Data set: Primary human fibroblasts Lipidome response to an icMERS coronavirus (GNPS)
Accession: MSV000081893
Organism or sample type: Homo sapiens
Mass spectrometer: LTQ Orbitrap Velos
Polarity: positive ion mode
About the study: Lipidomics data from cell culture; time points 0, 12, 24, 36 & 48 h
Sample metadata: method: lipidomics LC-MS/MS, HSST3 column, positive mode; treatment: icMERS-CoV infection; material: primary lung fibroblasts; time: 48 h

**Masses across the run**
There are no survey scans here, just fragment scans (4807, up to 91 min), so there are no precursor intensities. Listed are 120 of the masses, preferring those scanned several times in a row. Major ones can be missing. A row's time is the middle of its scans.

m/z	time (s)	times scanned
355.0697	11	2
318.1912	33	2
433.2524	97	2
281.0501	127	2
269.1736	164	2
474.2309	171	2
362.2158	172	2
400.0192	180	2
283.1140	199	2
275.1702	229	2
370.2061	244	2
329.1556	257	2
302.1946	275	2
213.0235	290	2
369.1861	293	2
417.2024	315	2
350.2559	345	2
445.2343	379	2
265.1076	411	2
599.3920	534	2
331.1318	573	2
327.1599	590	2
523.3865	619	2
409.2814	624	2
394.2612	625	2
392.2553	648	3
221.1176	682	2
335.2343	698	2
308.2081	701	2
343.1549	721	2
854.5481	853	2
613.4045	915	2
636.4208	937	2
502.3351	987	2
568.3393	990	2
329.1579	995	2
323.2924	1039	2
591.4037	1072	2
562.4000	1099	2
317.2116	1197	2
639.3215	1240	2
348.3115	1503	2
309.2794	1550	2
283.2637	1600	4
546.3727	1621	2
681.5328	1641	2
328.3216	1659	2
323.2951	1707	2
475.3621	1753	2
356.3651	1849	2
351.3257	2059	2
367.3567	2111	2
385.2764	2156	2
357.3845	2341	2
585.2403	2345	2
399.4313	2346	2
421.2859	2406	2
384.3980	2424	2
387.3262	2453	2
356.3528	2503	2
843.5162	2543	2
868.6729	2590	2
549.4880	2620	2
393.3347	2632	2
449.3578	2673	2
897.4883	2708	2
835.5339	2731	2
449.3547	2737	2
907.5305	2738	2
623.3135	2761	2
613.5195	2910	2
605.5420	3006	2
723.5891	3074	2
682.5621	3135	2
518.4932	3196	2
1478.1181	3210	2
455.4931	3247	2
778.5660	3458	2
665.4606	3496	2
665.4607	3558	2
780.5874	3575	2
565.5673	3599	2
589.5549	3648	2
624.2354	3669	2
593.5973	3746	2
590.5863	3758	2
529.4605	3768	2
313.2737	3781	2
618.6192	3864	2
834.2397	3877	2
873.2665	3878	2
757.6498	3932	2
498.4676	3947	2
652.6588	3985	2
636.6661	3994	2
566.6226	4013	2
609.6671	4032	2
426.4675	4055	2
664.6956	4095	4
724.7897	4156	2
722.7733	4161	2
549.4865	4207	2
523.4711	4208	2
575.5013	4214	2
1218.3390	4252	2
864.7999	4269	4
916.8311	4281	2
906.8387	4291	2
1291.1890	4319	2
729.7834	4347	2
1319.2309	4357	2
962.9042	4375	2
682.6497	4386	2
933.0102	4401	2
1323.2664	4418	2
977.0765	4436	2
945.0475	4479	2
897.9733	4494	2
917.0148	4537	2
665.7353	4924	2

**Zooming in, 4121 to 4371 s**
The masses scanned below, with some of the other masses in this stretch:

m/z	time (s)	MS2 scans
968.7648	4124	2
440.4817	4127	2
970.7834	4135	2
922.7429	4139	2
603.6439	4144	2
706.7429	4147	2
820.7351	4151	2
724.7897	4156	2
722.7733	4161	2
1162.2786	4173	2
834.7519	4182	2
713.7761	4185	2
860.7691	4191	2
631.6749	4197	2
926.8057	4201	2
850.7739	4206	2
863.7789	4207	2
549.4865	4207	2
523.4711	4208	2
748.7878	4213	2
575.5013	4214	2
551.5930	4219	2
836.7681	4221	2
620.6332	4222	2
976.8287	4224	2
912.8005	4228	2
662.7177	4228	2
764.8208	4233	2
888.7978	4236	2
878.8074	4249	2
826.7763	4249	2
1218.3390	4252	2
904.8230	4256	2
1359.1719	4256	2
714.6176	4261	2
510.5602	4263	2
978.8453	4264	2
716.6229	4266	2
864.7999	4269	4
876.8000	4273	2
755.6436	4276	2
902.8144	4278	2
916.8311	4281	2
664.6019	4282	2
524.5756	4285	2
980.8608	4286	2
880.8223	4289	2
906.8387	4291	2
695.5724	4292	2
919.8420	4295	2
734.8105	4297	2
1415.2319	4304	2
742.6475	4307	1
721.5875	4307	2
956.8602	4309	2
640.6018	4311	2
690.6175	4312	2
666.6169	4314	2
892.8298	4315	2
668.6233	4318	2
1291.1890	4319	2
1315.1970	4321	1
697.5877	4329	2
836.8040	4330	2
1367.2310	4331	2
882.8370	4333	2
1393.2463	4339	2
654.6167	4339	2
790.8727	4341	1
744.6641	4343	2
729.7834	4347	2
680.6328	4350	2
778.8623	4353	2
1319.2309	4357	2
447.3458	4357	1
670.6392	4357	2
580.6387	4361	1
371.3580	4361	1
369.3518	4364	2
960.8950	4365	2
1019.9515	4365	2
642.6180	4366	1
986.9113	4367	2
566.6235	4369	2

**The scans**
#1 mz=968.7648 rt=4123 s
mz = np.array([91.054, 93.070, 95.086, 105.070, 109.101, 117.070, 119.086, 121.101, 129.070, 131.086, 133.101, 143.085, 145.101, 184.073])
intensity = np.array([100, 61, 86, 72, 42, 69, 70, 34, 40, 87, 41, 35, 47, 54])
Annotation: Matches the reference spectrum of TG 60:12: C63H98O6, ion [M+NH4]+. Sum composition; the individual chains are not resolved.
Peak formulas, by exact mass:
- m/z 145.101 C11H13+
- m/z 143.085 C11H11+
- m/z 133.101 C10H13+
- m/z 131.086 C10H11+
- m/z 129.070 C10H9+
- m/z 121.101 C9H13+
- m/z 119.086 C9H11+
- m/z 117.070 C9H9+
- m/z 109.101 C8H13+
- m/z 105.070 C8H9+
- m/z 95.086 C7H11+
- m/z 93.070 C7H9+
- m/z 91.054 C7H7+

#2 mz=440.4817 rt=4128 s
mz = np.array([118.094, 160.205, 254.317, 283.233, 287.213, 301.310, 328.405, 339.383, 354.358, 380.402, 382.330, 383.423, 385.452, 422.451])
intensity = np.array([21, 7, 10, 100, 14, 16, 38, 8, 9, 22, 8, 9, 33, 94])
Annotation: Composition C29H62NO+; not identified further. A better scan would help confirm this. Much of the strong signal is not assigned to this ion.

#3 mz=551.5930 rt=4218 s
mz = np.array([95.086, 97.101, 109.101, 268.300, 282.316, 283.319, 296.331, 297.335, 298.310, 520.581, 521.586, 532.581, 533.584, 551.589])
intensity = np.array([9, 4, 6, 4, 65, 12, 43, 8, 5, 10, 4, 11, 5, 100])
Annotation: Small ions: 109.101 C8H13+, 97.101 C7H13+, 95.086 C7H11+. Formula: undetermined. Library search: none.

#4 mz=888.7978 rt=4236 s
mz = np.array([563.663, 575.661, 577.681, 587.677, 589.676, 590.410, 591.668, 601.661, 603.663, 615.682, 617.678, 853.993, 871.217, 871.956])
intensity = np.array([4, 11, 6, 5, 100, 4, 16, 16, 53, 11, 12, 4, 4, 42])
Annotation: Tentative composition C56H106NO6+. A better scan would help confirm this.

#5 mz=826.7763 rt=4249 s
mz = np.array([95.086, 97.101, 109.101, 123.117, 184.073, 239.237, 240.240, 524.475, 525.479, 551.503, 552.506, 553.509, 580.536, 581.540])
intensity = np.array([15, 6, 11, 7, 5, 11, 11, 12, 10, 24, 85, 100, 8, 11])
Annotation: Small ions: 123.117 C9H15+, 109.101 C8H13+, 97.101 C7H13+, 95.086 C7H11+. Formula: undetermined. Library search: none.

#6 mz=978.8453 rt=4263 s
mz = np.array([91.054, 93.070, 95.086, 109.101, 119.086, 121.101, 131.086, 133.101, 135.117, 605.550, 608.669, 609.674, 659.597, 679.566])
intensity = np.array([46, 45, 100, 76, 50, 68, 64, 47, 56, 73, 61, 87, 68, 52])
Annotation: Tentative composition C63H112NO6+. Confidence 0.65.
Peak formulas, by exact mass:
- m/z 679.566 C45H75O4+
- m/z 659.597 C43H79O4+
- m/z 608.669 C41H86NO+
- m/z 605.550 C39H73O4+
- m/z 135.117 C10H15+
- m/z 133.101 C10H13+
- m/z 131.086 C10H11+
- m/z 121.101 C9H13+
- m/z 119.086 C9H11+
- m/z 109.101 C8H13+
- m/z 95.086 C7H11+
- m/z 93.070 C7H9+
- m/z 91.054 C7H7+

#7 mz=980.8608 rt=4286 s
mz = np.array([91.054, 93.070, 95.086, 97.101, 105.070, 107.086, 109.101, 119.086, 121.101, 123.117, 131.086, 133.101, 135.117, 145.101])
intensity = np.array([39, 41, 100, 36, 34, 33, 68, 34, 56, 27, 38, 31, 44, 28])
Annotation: Likely formula C63H110O6 ([M+NH4]+, ion C63H114NO6+). Confidence 0.97. Class: Glycerolipids.
Peak formulas, by exact mass:
- m/z 145.101 C11H13+
- m/z 135.117 C10H15+
- m/z 133.101 C10H13+
- m/z 131.086 C10H11+
- m/z 123.117 C9H15+
- m/z 121.101 C9H13+
- m/z 119.086 C9H11+
- m/z 109.101 C8H13+
- m/z 107.086 C8H11+
- m/z 105.070 C8H9+
- m/z 97.101 C7H13+
- m/z 95.086 C7H11+
- m/z 93.070 C7H9+
- m/z 91.054 C7H7+

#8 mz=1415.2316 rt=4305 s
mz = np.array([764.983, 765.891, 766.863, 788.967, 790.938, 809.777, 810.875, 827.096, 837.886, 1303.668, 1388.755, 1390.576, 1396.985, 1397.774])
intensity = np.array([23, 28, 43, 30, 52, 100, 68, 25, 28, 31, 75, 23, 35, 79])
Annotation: Tentative composition C98H160NO4+. Another ion of the same compound would help confirm this. Much of the strong signal is not assigned to this ion.

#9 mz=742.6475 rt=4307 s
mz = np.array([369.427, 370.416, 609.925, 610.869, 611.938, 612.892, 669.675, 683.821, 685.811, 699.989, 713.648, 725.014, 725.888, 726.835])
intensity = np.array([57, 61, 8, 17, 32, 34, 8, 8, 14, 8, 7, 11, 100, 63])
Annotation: Tentative composition C51H84NO2+. A better scan would help confirm this. Much of the strong signal is not assigned to this ion.

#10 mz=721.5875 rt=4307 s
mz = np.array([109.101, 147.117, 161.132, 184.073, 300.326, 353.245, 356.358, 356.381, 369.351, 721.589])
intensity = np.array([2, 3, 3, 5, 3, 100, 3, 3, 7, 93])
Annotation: Tentatively the lipid CE 22:5 (C49H78O2, [M+Na]+). Confidence 0.66.

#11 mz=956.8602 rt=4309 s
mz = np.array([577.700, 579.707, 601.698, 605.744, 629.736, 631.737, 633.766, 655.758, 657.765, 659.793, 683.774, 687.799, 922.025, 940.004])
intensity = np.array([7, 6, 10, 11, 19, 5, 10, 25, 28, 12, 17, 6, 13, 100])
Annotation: Tentative composition C61H114NO6+.

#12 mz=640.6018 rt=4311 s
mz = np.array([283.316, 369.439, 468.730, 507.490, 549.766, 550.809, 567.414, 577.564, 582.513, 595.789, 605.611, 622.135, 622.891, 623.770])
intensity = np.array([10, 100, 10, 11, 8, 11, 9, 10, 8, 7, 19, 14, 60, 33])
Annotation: Tentative composition C43H78NO2+. A better scan would help confirm this.

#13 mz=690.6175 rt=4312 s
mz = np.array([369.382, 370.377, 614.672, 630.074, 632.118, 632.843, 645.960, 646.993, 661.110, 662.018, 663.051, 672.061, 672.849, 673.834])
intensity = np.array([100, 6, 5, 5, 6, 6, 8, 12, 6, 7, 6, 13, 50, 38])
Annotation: Tentative composition C47H80NO2+. A better scan would help confirm this.

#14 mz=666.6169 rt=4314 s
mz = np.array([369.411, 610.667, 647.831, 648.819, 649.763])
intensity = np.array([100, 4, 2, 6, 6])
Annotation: Likely the lipid CE 18:2 (C45H76O2, [M+NH4]+). A better scan would help confirm this. Confidence 0.90.
Peak formulas, by exact mass:
- m/z 369.411 C25H53O+

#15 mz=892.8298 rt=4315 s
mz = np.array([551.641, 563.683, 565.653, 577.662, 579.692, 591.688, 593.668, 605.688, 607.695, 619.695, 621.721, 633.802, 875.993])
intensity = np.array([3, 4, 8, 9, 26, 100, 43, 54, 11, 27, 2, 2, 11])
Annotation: Tentative composition C56H110NO6+. A better scan would help confirm this.

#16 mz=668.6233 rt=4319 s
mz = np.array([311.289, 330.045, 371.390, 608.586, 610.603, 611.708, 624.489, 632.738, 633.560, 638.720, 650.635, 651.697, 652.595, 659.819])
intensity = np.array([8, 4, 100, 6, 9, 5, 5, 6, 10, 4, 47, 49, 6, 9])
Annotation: Tentative composition C41H82NO5+. A better scan would help confirm this. Confidence 0.83.
Peak formulas, by exact mass:
- m/z 371.390 C24H51O2+

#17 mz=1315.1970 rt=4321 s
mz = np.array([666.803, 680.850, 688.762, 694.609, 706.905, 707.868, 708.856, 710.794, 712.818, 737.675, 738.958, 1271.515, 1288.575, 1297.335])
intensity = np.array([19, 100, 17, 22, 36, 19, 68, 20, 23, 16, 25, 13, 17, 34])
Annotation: Tentative composition C90H156NO4+. Another ion of the same compound would help confirm this. Much of the strong signal is not assigned to this ion.

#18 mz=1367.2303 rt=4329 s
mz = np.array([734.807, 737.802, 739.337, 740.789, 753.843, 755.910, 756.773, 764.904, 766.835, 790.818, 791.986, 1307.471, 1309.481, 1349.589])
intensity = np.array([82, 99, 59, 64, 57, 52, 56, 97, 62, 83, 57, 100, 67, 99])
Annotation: Composition C94H160NO4+; not identified further. Another ion of the same compound would help confirm this. Much of the strong signal is not assigned to this ion.

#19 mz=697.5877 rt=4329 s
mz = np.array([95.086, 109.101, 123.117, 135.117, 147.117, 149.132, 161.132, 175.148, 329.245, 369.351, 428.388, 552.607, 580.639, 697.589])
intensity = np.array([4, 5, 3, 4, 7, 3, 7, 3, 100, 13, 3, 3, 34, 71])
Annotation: Likely formula C47H78O2 ([M+Na]+, ion C47H78NaO2+). Confidence 0.92. Class: Steroids and steroid derivatives.
Peak formulas, by exact mass:
- m/z 697.589 C47H78NaO2+ (precursor)
- m/z 329.245 C20H34NaO2+
- m/z 161.132 C12H17+
- m/z 147.117 C11H15+
- m/z 135.117 C10H15+
- m/z 109.101 C8H13+
- m/z 95.086 C7H11+

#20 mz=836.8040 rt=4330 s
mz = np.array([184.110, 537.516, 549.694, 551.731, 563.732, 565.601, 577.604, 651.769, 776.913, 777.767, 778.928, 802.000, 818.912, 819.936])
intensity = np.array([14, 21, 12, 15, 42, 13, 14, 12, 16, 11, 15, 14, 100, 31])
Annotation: Tentative composition C53H106NO5+. A better scan would help confirm this.

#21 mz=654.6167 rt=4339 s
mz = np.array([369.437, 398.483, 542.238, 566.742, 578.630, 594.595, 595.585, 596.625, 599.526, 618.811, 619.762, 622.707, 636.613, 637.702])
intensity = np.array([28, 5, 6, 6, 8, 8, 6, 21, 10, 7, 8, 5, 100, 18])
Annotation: Tentative composition C44H80NO2+. Confidence 0.68.
Peak formulas, by exact mass:
- m/z 636.613 C44H78NO+ (loss of H2O)
- m/z 595.585 C42H75O+ (loss of C2H5NO)
- m/z 594.595 C42H76N+ (loss of C2H4O2)

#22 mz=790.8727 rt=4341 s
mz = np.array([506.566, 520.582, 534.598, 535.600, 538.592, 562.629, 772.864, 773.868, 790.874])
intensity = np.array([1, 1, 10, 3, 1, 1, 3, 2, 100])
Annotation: [M+H]+ of C54H111NO; a weak lead is N,N-dioctadecyloctadecan-1-amine oxide, CCCCCCCCCCCCCCCCCC[N+]([O-])(CCCCCCCCCCCCCCCCCC)CCCCCCCCCCCCCCCCCC or something close to it. Confidence 0.60.
Peak formulas, by exact mass:
- m/z 790.874 C54H112NO+ (precursor)
- m/z 772.864 C54H110N+ (loss of H2O)
- m/z 562.629 C39H80N+
- m/z 538.592 C36H76NO+
- m/z 534.598 C37H76N+
- m/z 520.582 C36H74N+
- m/z 506.566 C35H72N+

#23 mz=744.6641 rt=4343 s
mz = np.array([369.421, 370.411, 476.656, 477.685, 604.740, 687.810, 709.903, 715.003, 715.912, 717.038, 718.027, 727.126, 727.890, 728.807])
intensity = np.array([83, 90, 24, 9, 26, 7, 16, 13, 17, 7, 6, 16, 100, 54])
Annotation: Tentative composition C51H86NO2+. A better scan would help confirm this. Much of the strong signal is not assigned to this ion.

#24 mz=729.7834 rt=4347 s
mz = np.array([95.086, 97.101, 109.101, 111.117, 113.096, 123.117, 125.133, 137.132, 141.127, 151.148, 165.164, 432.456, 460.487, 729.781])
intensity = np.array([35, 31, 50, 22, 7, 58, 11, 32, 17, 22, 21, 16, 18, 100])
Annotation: Formula candidates: C51H101O+, score 0.55. The first would be C51H100O as [M+H]+. Under C51H101O+: fragment formulas: 165.164 C12H21+, 151.148 C11H19+, 141.127 C9H17O+, 137.132 C10H17+, 125.133 C9H17+, 123.117 C9H15+, 113.096 C7H13O+, 111.117 C8H15+, 109.101 C8H13+, 97.101 C7H13+, 95.086 C7H11+. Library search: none.

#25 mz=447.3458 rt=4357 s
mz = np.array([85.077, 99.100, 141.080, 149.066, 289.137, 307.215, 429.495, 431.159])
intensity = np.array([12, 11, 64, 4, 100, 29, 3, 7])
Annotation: Tentative composition C28H47O4+. A better scan would help confirm this. Much of the strong signal is not assigned to this ion.

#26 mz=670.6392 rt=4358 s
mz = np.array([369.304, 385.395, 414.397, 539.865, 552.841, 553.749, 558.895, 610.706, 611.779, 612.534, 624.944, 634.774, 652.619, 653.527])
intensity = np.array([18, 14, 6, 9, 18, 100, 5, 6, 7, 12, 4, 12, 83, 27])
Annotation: Likely inorganic or metal-containing ion. A better scan would help confirm this. Confidence 0.78.

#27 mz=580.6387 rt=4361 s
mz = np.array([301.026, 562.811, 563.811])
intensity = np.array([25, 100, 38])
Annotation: Composition C39H82NO+; not identified further. A better scan would help confirm this.

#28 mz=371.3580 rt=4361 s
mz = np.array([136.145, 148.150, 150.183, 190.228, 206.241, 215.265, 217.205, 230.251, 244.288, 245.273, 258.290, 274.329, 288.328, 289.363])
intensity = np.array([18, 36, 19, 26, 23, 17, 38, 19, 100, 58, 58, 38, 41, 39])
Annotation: Tentative composition C27H45+. The selected precursor is its M+2 isotope peak.

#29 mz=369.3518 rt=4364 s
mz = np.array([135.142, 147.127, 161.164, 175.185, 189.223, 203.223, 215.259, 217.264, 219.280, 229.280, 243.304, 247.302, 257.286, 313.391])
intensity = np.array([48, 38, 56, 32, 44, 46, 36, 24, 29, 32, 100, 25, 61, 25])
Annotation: Composition C27H45+; not identified further. A better scan would help confirm this. Much of the strong signal is not assigned to this ion.

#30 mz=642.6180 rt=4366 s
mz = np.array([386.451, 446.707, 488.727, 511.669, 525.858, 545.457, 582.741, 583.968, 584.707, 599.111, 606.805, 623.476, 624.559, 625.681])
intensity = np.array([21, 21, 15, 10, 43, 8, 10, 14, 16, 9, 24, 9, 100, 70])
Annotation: Tentative composition C43H80NO2+. A better scan would help confirm this.

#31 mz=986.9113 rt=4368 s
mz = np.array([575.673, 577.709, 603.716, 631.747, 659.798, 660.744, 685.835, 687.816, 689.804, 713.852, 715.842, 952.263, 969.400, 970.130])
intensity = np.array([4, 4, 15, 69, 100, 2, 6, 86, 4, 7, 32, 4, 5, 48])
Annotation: Tentative composition C63H120NO6+.

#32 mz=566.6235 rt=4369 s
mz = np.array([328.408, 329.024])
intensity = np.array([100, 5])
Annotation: Composition C38H80NO+; not identified further. A better scan would help confirm this.

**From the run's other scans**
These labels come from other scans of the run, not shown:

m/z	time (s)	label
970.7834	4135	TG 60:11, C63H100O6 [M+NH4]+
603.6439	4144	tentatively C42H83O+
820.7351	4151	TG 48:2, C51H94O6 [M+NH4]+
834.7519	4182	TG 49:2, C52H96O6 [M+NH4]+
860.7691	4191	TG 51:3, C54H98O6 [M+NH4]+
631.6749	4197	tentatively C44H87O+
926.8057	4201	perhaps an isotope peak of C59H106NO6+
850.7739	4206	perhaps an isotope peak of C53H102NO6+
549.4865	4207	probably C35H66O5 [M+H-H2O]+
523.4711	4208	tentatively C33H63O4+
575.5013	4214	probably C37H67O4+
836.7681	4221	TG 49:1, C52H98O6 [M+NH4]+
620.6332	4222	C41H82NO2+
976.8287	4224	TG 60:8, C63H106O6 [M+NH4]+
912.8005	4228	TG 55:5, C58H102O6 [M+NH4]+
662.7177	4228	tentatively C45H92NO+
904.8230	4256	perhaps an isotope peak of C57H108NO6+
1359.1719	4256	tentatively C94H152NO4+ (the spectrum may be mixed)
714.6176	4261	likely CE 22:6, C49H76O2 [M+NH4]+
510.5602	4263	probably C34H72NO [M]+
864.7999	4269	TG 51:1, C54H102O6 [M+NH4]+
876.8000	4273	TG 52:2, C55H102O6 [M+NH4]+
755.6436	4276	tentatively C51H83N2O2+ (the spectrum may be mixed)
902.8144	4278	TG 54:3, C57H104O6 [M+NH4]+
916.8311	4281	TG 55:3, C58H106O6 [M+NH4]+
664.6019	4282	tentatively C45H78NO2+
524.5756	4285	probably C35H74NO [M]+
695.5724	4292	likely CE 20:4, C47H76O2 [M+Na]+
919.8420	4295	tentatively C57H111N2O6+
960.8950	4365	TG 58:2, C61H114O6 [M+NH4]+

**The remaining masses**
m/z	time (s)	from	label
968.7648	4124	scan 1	putatively TG 60:12, C63H98O6 [M+NH4]+
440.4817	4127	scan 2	probably C29H62NO+ (the spectrum may be mixed)
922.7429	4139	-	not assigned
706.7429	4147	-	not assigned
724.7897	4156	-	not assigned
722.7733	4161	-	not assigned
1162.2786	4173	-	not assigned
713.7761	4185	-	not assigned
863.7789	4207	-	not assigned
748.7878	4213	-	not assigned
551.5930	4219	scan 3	not assigned
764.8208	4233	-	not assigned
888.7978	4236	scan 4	tentatively C56H106NO6+
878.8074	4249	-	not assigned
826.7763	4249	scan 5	not assigned
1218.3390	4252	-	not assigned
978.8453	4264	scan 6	tentatively C63H112NO6+
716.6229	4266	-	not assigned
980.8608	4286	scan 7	probably C63H110O6 [M+NH4]+
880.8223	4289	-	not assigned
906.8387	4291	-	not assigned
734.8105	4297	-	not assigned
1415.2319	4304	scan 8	tentatively C98H160NO4+ (the spectrum may be mixed)
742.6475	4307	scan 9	tentatively C51H84NO2+ (the spectrum may be mixed)
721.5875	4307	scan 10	tentatively CE 22:5, C49H78O2 [M+Na]+
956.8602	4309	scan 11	tentatively C61H114NO6+
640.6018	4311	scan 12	tentatively C43H78NO2+
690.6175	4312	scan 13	tentatively C47H80NO2+
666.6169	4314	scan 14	likely CE 18:2, C45H76O2 [M+NH4]+
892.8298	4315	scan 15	tentatively C56H110NO6+
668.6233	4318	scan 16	tentatively C41H82NO5+
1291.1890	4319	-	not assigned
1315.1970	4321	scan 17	tentatively C90H156NO4+ (the spectrum may be mixed)
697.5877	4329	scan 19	probably C47H78O2 [M+Na]+
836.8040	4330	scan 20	tentatively C53H106NO5+
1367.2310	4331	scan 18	probably C94H160NO4+ (the spectrum may be mixed)
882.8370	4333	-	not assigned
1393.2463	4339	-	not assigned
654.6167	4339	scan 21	tentatively C44H80NO2+
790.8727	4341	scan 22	tentatively N,N-dioctadecyloctadecan-1-amine oxide or an isomer, C54H111NO [M+H]+, usually a lab contaminant
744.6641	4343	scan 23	tentatively C51H86NO2+ (the spectrum may be mixed)
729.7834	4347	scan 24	not assigned
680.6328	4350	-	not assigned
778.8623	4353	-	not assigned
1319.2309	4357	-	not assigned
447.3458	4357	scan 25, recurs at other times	tentatively C28H47O4+ (the spectrum may be mixed) (perhaps background, or a peak's tail)
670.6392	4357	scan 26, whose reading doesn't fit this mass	not assigned
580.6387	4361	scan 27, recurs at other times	probably C39H82NO+ (perhaps background, or a peak's tail)
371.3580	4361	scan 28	perhaps an isotope peak of C27H45+
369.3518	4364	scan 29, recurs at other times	probably C27H45+ (the spectrum may be mixed) (perhaps background, or a peak's tail)
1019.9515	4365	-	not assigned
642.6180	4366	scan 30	tentatively C43H80NO2+
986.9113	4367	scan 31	tentatively C63H120NO6+
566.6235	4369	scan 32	probably C38H80NO+